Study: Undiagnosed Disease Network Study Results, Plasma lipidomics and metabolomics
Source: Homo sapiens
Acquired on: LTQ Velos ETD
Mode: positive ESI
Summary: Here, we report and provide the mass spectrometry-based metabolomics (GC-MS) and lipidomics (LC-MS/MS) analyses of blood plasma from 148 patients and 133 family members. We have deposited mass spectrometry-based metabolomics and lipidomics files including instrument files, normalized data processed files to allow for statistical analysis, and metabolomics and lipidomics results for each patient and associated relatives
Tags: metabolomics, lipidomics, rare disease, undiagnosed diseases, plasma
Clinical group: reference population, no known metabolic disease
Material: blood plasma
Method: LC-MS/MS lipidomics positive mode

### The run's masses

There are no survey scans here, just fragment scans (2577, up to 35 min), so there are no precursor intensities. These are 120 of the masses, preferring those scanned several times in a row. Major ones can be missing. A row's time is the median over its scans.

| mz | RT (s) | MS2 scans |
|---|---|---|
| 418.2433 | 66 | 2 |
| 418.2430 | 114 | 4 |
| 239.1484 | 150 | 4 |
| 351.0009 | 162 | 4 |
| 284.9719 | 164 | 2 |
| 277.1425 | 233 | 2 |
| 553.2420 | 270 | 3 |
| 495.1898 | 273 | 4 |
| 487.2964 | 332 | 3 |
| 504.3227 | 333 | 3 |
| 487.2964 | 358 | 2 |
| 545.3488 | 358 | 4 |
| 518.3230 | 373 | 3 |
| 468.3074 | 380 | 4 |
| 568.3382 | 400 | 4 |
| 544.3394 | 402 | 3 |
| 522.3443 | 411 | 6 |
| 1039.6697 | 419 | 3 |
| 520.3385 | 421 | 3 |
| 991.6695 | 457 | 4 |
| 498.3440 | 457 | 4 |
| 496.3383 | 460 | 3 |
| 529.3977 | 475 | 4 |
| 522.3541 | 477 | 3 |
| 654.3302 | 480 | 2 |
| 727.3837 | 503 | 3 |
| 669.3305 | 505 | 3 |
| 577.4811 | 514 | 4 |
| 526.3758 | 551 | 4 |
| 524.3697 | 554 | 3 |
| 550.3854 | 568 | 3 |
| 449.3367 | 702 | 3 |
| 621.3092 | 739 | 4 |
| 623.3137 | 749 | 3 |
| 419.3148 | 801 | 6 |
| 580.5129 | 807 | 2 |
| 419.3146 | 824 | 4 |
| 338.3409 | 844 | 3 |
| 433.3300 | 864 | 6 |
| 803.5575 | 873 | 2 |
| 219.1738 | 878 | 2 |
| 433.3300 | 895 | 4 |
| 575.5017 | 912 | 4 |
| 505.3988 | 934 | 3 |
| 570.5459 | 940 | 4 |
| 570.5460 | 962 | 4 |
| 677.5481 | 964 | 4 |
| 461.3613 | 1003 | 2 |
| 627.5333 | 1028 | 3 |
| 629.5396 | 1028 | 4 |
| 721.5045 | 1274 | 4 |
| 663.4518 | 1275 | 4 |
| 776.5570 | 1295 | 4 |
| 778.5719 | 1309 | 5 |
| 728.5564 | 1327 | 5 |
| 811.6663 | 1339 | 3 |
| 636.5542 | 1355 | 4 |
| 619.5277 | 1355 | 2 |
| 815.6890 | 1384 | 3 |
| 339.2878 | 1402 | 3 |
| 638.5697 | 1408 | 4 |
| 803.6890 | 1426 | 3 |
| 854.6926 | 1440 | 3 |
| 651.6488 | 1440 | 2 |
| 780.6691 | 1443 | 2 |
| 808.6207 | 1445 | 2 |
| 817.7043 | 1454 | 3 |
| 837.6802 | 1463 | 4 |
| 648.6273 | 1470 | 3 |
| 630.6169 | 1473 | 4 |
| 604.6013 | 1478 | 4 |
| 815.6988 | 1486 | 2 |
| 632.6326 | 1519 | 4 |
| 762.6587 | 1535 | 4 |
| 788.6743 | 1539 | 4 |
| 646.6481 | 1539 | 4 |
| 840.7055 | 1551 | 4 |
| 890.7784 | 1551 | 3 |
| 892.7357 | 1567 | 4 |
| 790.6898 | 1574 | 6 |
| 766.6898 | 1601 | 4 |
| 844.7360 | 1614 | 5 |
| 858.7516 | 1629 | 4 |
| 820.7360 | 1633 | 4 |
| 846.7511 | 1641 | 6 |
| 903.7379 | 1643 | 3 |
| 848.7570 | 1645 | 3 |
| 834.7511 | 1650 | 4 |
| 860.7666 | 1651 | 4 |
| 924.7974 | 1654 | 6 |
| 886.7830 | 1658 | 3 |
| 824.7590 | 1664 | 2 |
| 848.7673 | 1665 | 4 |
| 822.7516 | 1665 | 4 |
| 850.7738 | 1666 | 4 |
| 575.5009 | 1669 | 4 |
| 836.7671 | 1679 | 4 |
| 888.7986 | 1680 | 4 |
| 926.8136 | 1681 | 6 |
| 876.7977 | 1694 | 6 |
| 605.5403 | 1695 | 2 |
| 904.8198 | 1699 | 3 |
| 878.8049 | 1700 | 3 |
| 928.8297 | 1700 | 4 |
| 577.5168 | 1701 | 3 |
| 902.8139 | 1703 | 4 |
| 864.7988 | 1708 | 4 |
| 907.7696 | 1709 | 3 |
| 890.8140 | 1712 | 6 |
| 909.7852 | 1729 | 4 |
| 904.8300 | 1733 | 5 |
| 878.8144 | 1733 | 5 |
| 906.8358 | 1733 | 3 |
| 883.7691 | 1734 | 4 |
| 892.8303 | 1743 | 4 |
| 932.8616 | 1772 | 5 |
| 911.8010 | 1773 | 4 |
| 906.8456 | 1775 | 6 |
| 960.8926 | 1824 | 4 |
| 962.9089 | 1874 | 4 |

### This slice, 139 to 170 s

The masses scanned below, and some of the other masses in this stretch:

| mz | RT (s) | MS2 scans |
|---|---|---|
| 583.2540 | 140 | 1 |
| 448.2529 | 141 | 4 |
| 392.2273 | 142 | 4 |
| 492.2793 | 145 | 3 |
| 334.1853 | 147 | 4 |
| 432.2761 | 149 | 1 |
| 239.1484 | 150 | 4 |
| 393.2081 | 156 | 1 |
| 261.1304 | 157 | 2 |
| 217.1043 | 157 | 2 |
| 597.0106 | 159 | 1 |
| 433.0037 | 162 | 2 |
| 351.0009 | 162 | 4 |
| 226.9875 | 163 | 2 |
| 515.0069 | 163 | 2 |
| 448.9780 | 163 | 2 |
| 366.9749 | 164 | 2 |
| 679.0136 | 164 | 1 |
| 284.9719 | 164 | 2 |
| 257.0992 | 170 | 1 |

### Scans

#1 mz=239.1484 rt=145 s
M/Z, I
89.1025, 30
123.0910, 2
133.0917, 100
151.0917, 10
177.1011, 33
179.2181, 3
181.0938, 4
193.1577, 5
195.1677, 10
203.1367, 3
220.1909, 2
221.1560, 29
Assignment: Ion formula C10H23O6+; adduct and structure open. This scan alone may not settle the call. Some main peaks are unassigned, so the spectrum may be mixed.

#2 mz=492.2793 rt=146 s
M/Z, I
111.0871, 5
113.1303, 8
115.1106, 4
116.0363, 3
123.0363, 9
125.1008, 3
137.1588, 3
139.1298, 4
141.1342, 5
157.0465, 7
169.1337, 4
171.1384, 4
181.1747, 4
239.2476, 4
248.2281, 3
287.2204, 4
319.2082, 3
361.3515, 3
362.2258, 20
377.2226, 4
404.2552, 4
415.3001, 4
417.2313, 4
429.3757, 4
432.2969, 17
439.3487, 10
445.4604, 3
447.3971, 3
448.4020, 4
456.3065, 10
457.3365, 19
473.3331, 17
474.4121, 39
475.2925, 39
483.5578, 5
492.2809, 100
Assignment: Ion formula C23H42NO10+; adduct and structure open. This scan alone may not settle the call.

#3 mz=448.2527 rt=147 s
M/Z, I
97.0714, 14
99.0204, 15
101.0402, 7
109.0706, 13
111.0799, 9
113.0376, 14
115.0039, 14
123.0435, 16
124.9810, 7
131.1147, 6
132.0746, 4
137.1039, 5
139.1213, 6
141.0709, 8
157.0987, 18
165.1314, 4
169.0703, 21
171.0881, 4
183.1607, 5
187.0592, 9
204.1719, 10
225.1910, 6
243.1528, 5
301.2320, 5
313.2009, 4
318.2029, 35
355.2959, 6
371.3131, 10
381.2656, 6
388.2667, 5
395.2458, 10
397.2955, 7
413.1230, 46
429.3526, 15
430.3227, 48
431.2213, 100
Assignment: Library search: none. No confident formula. Fragments with one fitting formula: 123.0435 C7H7O2+, 111.0799 C7H11O+.

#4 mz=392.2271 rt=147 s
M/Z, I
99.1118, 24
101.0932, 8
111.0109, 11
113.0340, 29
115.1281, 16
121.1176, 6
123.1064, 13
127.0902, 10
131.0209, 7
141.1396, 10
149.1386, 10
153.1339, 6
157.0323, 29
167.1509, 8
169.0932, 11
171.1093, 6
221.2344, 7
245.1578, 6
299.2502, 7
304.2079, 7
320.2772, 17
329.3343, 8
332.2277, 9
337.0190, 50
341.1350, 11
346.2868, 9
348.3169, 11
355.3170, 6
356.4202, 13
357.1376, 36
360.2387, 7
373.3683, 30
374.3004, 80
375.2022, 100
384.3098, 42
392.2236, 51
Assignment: Ion formula probably C18H34NO8+. This scan alone may not settle the call. Some main peaks are unassigned, so the spectrum may be mixed.

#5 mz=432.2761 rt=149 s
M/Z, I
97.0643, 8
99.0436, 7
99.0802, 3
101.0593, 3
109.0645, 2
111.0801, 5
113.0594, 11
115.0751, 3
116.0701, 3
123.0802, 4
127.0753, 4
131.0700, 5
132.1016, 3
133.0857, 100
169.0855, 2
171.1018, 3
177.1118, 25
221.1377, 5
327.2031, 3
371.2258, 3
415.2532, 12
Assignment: Level 4: C22H42NO5S+.
Peak assignments:
  97.0643: C6H9O+
  99.0436: C5H7O2+
  111.0801: C7H11O+
  113.0594: C6H9O2+
  131.0700: C6H11O3+

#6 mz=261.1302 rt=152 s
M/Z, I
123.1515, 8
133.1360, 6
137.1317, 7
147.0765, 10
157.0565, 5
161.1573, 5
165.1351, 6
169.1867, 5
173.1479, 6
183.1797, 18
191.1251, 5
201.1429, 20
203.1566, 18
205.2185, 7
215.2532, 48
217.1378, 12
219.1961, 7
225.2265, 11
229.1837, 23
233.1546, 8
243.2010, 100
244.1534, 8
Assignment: Ion formula probably C10H22NaO6+. Another ion of the same compound would help confirm this.

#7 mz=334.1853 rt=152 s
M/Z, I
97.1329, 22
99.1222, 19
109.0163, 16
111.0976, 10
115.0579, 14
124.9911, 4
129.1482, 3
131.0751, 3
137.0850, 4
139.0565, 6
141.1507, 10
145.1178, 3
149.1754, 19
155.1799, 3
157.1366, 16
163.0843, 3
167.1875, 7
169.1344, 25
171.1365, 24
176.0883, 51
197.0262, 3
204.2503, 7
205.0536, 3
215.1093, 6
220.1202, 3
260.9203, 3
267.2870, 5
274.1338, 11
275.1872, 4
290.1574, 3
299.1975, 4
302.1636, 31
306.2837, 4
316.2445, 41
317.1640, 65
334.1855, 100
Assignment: Ion formula C15H28NO7+; adduct and structure open. This scan alone may not settle the call. Some main peaks are unassigned, so the spectrum may be mixed.

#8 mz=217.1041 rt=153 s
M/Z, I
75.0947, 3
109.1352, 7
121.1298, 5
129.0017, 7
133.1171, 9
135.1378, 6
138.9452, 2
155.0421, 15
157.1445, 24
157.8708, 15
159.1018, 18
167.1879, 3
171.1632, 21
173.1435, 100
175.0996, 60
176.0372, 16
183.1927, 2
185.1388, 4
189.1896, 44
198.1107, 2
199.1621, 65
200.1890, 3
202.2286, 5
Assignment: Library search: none. No confident formula.

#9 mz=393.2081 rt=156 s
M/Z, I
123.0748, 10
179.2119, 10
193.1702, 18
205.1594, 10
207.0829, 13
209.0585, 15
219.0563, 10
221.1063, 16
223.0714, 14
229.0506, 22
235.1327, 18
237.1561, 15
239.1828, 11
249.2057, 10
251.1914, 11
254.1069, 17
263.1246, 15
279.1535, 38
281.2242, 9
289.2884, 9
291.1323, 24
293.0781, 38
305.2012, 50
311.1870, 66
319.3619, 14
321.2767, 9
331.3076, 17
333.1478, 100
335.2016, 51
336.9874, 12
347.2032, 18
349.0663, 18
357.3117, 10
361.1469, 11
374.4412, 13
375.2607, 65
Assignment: Ion formula probably C16H34NaO9+. Another ion of the same compound would help confirm this.

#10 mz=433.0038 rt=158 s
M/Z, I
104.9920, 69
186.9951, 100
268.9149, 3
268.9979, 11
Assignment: Probably not a sample metabolite as such: salt cluster ion, C10H15O10Na6+. Estimated probability 0.87.

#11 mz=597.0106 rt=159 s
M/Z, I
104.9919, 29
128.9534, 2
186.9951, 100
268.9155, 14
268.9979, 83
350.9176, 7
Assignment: Probably not a sample metabolite as such: salt cluster ion, C14H21O14Na8+. Estimated probability 0.94.

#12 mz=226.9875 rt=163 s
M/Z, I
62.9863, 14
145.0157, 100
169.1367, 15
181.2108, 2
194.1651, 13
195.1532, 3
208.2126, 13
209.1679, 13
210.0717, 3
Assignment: Probably not a sample metabolite as such: salt cluster ion, C4H7O5Na4+. This scan alone may not settle the call. Estimated probability 0.95.

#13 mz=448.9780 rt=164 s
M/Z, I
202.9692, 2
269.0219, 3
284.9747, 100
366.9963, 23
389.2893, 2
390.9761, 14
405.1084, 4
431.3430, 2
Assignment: Reads as inorganic or metal-containing ion. This scan alone may not settle the call. Estimated probability 0.78.

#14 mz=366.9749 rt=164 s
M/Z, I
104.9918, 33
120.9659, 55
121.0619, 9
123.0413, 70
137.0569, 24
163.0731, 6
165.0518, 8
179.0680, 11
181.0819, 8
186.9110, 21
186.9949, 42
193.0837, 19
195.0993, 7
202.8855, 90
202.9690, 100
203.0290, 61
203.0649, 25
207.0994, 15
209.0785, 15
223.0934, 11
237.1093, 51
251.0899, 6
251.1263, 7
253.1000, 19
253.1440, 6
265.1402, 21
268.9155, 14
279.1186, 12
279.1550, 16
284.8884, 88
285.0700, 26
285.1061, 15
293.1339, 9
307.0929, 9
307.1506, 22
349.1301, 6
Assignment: Probably not a sample metabolite as such: salt cluster ion, C6H12O10PNa4+. Estimated probability 0.72.

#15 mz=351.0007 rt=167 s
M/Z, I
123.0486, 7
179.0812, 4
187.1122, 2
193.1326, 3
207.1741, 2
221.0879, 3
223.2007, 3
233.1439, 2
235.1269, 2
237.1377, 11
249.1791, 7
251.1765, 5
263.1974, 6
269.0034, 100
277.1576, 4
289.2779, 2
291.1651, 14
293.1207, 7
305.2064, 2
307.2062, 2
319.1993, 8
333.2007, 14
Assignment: Probably not a sample metabolite as such: salt cluster ion, C8H12O8Na5+. This scan alone may not settle the call. Estimated probability 0.95.

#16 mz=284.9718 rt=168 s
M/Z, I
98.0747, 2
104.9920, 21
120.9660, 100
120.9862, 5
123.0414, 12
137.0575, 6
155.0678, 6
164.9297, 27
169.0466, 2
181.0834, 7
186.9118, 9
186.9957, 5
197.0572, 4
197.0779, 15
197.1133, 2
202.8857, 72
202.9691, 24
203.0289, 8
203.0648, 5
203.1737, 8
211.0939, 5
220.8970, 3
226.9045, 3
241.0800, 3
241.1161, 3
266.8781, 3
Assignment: Reads as inorganic or metal-containing ion. Estimated probability 0.80.

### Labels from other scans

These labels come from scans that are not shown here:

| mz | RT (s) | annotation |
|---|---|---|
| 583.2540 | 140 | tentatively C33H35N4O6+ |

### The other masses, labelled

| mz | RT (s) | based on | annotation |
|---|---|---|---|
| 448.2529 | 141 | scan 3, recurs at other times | unlabelled (perhaps background, or a peak's tail) |
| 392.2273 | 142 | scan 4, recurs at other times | tentatively C18H34NO8+ (the spectrum may be mixed) (perhaps background, or a peak's tail) |
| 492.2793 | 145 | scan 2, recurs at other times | probably C23H42NO10+ (perhaps background, or a peak's tail) |
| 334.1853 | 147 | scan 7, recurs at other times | probably C15H28NO7+ (the spectrum may be mixed) (perhaps background, or a peak's tail) |
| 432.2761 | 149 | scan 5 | C22H42NO5S+ |
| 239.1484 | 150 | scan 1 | probably C10H23O6+ (the spectrum may be mixed) |
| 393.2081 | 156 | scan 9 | tentatively C16H34NaO9+ |
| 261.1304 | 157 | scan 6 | tentatively C10H22NaO6+ |
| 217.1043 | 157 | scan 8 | unlabelled |
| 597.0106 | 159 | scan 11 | probably a salt cluster ion |
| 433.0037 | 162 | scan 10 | probably a salt cluster ion |
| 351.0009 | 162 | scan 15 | probably a salt cluster ion |
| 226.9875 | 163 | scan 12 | probably a salt cluster ion |
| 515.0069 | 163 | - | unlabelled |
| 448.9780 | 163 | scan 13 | probably an inorganic or metal-containing ion |
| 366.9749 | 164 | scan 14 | probably a salt cluster ion |
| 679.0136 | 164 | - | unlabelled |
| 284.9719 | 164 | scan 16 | probably an inorganic or metal-containing ion |
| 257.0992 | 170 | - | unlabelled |